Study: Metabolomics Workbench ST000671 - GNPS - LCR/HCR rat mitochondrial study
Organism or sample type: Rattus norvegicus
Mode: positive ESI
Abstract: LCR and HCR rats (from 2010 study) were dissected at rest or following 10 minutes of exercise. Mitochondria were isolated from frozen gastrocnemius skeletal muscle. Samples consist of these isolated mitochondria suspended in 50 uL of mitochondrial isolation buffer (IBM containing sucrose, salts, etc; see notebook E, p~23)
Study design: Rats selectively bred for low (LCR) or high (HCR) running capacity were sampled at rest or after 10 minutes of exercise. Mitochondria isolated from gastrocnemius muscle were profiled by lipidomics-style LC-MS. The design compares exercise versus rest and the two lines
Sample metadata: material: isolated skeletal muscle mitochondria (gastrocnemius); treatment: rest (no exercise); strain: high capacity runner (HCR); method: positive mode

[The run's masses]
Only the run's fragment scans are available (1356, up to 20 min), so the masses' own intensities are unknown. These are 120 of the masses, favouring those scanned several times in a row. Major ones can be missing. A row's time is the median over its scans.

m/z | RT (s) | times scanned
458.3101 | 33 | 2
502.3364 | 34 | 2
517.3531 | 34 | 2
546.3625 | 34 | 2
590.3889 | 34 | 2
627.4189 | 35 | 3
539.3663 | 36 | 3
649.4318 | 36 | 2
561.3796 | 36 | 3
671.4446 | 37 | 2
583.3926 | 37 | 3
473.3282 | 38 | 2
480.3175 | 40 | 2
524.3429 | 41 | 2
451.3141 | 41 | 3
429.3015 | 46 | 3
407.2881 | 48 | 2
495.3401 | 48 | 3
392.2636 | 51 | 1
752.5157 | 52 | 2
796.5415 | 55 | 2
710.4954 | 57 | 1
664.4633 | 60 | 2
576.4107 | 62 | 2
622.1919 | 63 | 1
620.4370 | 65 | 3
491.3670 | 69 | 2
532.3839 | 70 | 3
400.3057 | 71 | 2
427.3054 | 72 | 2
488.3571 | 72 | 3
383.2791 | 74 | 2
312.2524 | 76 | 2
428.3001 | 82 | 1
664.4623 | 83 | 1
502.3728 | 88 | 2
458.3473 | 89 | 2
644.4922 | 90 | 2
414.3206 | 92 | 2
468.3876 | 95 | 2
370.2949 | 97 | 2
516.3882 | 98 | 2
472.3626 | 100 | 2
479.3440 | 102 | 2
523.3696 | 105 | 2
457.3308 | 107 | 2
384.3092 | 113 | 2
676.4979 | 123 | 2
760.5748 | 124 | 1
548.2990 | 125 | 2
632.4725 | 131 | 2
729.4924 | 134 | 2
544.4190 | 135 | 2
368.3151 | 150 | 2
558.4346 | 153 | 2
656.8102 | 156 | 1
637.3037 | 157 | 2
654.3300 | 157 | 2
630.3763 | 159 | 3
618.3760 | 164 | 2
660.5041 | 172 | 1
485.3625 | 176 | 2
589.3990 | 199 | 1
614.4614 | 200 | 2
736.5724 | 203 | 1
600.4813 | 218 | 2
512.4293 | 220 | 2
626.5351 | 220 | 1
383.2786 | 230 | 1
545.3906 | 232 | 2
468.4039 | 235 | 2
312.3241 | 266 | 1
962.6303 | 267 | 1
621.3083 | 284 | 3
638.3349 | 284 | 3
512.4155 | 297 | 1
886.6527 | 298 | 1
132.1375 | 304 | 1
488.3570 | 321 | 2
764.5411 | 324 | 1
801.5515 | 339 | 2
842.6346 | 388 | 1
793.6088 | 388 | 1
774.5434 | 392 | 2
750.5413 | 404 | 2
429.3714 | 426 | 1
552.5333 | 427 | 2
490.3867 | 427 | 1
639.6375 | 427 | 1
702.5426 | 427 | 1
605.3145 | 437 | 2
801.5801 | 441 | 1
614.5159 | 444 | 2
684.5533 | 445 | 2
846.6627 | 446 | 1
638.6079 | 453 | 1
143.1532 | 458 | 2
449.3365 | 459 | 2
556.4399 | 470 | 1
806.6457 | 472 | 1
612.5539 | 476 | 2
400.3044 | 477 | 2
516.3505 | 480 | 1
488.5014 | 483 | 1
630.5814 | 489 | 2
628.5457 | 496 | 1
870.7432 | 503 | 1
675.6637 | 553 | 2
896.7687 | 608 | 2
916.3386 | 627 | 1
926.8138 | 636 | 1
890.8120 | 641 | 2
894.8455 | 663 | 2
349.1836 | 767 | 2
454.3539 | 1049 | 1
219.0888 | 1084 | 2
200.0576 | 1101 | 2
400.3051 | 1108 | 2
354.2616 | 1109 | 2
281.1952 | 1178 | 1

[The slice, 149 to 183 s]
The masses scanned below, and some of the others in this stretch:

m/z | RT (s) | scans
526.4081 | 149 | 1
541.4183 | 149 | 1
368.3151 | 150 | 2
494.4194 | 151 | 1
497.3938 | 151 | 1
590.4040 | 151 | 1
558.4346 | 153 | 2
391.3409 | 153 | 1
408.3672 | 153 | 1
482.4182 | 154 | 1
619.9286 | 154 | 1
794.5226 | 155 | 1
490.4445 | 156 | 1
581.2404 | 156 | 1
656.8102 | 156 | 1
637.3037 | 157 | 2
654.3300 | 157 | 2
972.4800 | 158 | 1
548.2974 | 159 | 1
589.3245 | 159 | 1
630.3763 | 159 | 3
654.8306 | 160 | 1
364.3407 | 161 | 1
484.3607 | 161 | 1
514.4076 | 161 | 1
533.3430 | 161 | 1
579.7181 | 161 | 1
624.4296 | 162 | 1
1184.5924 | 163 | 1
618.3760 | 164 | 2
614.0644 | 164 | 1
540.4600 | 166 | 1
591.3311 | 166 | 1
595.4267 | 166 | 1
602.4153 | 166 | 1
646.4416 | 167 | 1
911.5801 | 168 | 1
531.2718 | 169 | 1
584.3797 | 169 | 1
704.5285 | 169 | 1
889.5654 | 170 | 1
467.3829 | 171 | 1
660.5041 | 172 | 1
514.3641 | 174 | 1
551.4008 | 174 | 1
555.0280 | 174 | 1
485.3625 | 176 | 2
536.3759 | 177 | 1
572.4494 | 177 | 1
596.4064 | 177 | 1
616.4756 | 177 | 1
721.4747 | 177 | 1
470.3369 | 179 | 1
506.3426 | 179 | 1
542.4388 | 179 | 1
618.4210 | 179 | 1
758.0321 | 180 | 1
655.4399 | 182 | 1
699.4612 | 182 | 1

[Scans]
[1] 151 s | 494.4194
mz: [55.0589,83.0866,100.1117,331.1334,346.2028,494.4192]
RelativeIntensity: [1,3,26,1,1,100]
By mass alone: 100.1117 C6H14N+. Tentative formulas, best first: C30H56NO4+, score 0.36. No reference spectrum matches.

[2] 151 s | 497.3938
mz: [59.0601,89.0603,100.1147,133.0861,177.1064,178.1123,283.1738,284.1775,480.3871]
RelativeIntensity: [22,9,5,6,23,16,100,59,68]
Ion formula probably C28H53N2O5+. This ion alone may not settle the call.

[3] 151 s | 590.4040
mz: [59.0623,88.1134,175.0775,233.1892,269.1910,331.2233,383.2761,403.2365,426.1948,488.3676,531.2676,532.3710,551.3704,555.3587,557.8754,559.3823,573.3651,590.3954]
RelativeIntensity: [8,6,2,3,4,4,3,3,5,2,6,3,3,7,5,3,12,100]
No confident formula. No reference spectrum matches.

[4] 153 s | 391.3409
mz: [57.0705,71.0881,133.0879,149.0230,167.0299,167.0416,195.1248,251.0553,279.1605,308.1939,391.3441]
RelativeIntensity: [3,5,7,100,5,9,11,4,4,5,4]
Ion formula C22H47O5+; adduct and structure open. This ion alone may not settle the call.

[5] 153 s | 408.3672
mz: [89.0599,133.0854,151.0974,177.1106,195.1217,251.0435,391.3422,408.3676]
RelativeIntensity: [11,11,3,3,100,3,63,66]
Tentatively 2-[2-[2-(2-tetradecoxyethoxy)ethoxy]ethoxy]ethanol, CCCCCCCCCCCCCCOCCOCCOCCOCCO or a related isomer (C22H46O5, [M+NH4]+).
Annotated peaks:
- 195.1217: C8H19O5+
- 391.3422: C22H47O5+ loss of NH3
- 408.3676: C22H50NO5+ precursor

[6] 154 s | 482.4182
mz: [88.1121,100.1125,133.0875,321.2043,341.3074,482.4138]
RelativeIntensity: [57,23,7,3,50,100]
By mass alone: 100.1125 C6H14N+, 88.1121 C5H14N+. Tentative formulas, best first: C29H56NO4+, score 0.22. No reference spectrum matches.

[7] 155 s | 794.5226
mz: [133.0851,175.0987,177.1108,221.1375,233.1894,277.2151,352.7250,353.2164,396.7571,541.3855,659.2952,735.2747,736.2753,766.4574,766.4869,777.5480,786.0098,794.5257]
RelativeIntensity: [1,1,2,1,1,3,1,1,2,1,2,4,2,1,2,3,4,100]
No confident formula. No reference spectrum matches.

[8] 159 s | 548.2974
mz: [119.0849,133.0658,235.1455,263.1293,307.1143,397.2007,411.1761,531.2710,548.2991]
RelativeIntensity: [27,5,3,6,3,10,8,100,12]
Likely formula C33H38O6 ([M+NH4]+, ion C33H42NO6+).
Annotated peaks:
- 119.0849: C9H11+
- 397.2007: C24H29O5+
- 531.2710: C33H39O6+ loss of NH3
- 548.2991: C33H42NO6+ precursor

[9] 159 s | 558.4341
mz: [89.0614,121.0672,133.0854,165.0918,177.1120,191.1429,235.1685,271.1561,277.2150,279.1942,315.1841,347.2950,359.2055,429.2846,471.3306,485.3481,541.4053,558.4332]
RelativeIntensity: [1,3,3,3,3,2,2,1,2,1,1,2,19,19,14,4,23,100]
Likely formula C31H56O7 ([M+NH4]+, ion C31H60NO7+).
Annotated peaks:
- 191.1429: C13H19O+
- 235.1685: C15H23O2+
- 277.2150: C18H29O2+
- 279.1942: C17H27O3+
- 359.2055: C18H31O7+
- 429.2846: C23H41O7+
- 471.3306: C26H47O7+ loss of C5H13N
- 485.3481: C27H49O7+ loss of C4H11N
- 558.4332: C31H60NO7+ precursor

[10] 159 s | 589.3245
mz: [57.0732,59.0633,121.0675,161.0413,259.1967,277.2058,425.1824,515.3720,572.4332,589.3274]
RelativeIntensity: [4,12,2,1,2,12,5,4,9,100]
Ion formula probably C35H45N2O6+. This ion alone may not settle the call.

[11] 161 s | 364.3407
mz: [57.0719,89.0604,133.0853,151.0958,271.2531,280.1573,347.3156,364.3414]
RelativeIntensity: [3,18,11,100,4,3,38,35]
Tentatively 2-[2-(2-tetradecoxyethoxy)ethoxy]ethanol, CCCCCCCCCCCCCCOCCOCCOCCO or a related isomer (C20H42O4, [M+NH4]+). Class: Organooxygen compounds.
Annotated peaks:
- 151.0958: C6H15O4+
- 347.3156: C20H43O4+ loss of NH3
- 364.3414: C20H46NO4+ precursor

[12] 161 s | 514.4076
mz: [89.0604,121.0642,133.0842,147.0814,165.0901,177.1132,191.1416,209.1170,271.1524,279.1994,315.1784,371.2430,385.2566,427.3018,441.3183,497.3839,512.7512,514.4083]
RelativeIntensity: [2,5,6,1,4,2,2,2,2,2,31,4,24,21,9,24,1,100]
Likely formula C29H52O6 ([M+NH4]+, ion C29H56NO6+). Class: Benzene and substituted derivatives.
Annotated peaks:
- 121.0642: C8H9O+
- 165.0901: C10H13O2+
- 191.1416: C13H19O+
- 209.1170: C12H17O3+
- 271.1524: C14H23O5+
- 315.1784: C16H27O6+
- 371.2430: C20H35O6+
- 385.2566: C21H37O6+
- 441.3183: C25H45O6+ loss of C4H11N
- 497.3839: C29H53O6+ loss of NH3
- 514.4083: C29H56NO6+ precursor

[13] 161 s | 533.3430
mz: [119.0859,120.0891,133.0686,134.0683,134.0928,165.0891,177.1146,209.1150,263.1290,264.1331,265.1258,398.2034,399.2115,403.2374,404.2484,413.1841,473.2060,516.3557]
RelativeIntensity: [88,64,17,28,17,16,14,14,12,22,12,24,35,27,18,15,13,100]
By mass alone: 119.0859 C9H11+. No confident formula. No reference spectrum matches.

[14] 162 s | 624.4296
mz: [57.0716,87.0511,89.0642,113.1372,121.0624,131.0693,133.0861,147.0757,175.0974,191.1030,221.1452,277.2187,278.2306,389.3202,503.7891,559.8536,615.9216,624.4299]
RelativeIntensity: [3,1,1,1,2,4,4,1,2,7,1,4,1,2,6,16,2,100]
By mass alone: 147.0757 C5H11N2O3+, 133.0861 C6H13O3+. No confident formula. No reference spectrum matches.

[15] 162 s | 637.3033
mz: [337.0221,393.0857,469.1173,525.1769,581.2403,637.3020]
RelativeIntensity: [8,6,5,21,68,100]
Ion formula probably C33H51O8P2+. This ion alone may not settle the call.
Annotated peaks:
- 337.0221: C11H15O8P2+
- 393.0857: C15H23O8P2+
- 469.1173: C21H27O8P2+
- 525.1769: C25H35O8P2+
- 581.2403: C29H43O8P2+ loss of C4H8
- 637.3020: C33H51O8P2+ precursor

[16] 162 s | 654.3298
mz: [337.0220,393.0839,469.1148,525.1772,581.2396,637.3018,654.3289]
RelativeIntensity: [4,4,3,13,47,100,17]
Tentatively CC(C)(C)c1ccc(OP2(=O)OCC3(CO2)COP(=O)(Oc2ccc(C(C)(C)C)cc2C(C)(C)C)OC3)c(C(C)(C)C)c1 (C33H50O8P2, [M+NH4]+).
Chance of each structure for C33H50O8P2 [M+NH4]+:
- CC(C)(C)c1ccc(OP2(=O)OCC3(CO2)COP(=O)(Oc2ccc(C(C)(C)C)cc2C(C)(C)C)OC3)c(C(C)(C)C)c1 63%
- something else 37%
Annotated peaks:
- 525.1772: C25H35O8P2+
- 581.2396: C29H43O8P2+ loss of C4H11N
- 637.3018: C33H51O8P2+ loss of NH3
- 654.3289: C33H54NO8P2+ precursor

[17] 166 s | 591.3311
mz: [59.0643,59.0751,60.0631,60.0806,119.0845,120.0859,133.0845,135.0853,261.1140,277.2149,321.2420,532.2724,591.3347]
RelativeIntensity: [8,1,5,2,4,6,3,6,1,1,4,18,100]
By mass alone: 119.0845 C9H11+, 60.0806 C3H10N+. No confident formula. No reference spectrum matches.

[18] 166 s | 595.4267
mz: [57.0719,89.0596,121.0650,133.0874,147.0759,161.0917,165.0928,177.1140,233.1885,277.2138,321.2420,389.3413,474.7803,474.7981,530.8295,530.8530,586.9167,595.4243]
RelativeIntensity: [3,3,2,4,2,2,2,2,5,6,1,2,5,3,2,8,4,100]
By mass alone: 161.0917 C6H13N2O3+, 147.0759 C5H11N2O3+, 121.0650 C8H9O+, 89.0596 C4H9O2+. No confident formula. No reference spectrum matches.

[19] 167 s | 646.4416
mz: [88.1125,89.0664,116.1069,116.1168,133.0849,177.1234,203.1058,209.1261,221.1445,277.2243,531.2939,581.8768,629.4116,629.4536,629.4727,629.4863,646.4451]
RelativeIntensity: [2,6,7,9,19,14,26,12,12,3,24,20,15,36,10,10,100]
By mass alone: 116.1069 C6H14NO+, 88.1125 C5H14N+. No confident formula. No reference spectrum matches.

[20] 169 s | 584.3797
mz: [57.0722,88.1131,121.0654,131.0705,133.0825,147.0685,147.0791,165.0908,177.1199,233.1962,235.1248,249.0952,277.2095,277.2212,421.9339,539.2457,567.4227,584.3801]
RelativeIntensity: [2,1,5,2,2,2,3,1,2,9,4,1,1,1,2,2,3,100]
By mass alone: 131.0705 C6H11O3+, 121.0654 C8H9O+. No confident formula. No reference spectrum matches.

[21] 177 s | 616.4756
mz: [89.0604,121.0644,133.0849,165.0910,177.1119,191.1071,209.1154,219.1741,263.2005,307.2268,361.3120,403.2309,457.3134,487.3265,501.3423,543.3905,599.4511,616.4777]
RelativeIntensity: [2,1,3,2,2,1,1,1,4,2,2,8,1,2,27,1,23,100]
Likely formula C34H62O8 ([M+NH4]+, ion C34H66NO8+).
Annotated peaks:
- 121.0644: C8H9O+
- 165.0910: C10H13O2+
- 219.1741: C15H23O+
- 263.2005: C17H27O2+
- 307.2268: C19H31O3+
- 403.2309: C20H35O8+
- 487.3265: C26H47O8+
- 501.3423: C27H49O8+
- 543.3905: C30H55O8+ loss of C4H11N
- 599.4511: C34H63O8+ loss of NH3
- 616.4777: C34H66NO8+ precursor

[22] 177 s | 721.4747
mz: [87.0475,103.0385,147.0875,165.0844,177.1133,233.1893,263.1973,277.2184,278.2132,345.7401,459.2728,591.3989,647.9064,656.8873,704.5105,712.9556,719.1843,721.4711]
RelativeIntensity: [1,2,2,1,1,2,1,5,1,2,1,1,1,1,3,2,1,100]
By mass alone: 103.0385 C4H7O3+. No confident formula. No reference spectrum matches.

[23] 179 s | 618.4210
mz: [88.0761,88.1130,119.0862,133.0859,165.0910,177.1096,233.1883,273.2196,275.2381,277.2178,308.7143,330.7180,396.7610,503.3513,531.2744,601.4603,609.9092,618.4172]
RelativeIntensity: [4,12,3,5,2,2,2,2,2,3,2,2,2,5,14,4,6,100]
By mass alone: 133.0859 C6H13O3+, 88.0761 C4H10NO+. No confident formula. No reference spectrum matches.

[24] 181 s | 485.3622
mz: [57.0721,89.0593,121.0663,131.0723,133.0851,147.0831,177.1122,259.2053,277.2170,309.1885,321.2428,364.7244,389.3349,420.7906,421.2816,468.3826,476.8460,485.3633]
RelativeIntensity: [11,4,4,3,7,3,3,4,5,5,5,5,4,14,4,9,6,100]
By mass alone: 89.0593 C4H9O2+. No confident formula. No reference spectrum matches.

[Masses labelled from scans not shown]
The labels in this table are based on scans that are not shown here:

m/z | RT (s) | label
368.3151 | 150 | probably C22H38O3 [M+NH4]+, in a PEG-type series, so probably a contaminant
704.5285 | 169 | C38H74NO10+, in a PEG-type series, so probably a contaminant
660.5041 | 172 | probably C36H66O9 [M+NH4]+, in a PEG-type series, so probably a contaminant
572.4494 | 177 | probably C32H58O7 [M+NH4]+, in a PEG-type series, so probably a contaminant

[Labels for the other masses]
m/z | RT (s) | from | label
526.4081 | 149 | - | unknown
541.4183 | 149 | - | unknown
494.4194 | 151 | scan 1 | unknown
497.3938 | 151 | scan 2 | tentatively C28H53N2O5+
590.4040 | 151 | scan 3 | unknown
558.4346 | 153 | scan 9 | probably C31H56O7 [M+NH4]+, in a PEG-type series, so probably a contaminant
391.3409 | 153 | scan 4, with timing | probably [M+H]+ of the molecule that gives 408.3672 (C22H46O5), usually a lab contaminant
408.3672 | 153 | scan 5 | tentatively 2-[2-[2-(2-tetradecoxyethoxy)ethoxy]ethoxy]ethanol or an isomer, C22H46O5 [M+NH4]+, usually a lab contaminant
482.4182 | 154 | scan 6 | unknown
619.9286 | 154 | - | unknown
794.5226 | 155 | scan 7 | unknown
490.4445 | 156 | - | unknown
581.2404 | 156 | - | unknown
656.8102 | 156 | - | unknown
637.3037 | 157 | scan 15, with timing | probably [M+H]+ of the molecule that gives 654.3300 (C33H50O8P2), usually a lab contaminant
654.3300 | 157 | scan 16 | tentatively CC(C)(C)c1ccc(OP2(=O)OCC3(CO2)COP(=O)(Oc2ccc(C(C)(C)C)cc2C(C)(C)C)OC3)c(C(C)(C)C)c1, C33H50O8P2 [M+NH4]+, usually a lab contaminant
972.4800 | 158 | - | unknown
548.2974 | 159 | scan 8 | probably C33H38O6 [M+NH4]+
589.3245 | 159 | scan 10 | tentatively C35H45N2O6+
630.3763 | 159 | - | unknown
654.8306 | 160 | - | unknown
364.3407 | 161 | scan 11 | tentatively 2-[2-(2-tetradecoxyethoxy)ethoxy]ethanol or an isomer, C20H42O4 [M+NH4]+, usually a lab contaminant
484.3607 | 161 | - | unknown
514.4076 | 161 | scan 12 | probably C29H52O6 [M+NH4]+, in a PEG-type series, so probably a contaminant
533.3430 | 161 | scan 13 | unknown
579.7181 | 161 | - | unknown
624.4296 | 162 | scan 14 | unknown
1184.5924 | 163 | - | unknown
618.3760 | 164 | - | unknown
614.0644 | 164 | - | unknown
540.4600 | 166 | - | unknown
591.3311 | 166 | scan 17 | unknown
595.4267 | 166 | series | likely an ethoxylated polymer, in a series 44.026 Da apart in neutral mass
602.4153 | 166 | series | likely an ethoxylated polymer, in a series 44.026 Da apart in neutral mass
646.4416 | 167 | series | likely an ethoxylated polymer, in a series 44.026 Da apart in neutral mass
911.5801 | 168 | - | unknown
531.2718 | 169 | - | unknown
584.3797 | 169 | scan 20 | unknown
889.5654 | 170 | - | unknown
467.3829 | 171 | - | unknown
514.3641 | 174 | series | likely an ethoxylated polymer, in a series 44.026 Da apart in neutral mass
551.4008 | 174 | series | likely an ethoxylated polymer, in a series 44.026 Da apart in neutral mass
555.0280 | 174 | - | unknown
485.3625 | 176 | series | likely an ethoxylated polymer, in a series 44.026 Da apart in neutral mass
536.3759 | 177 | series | likely an ethoxylated polymer, in a series 44.026 Da apart in neutral mass
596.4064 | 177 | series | likely an ethoxylated polymer, in a series 44.026 Da apart in neutral mass
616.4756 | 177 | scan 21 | probably C34H62O8 [M+NH4]+, in a PEG-type series, so probably a contaminant
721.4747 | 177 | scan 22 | unknown
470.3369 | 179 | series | likely an ethoxylated polymer, in a series 44.026 Da apart in neutral mass
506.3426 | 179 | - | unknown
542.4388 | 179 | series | likely an ethoxylated polymer, in a series 44.026 Da apart in neutral mass
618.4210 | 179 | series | likely an ethoxylated polymer, in a series 44.026 Da apart in neutral mass
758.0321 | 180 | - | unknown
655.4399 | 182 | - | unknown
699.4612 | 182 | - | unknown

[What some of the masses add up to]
- At 153 s, 2 masses probably come from one molecule, tentatively 2-[2-[2-(2-tetradecoxyethoxy)ethoxy]ethoxy]ethanol or an isomer (C22H46O5), usually a lab contaminant: 408.3672 [M+NH4]+ and 391.3409 [M+H]+.
- At 157 s, 2 masses probably come from one molecule, tentatively CC(C)(C)c1ccc(OP2(=O)OCC3(CO2)COP(=O)(Oc2ccc(C(C)(C)C)cc2C(C)(C)C)OC3)c(C(C)(C)C)c1 (C33H50O8P2), usually a lab contaminant: 654.3300 [M+NH4]+ and 637.3037 [M+H]+.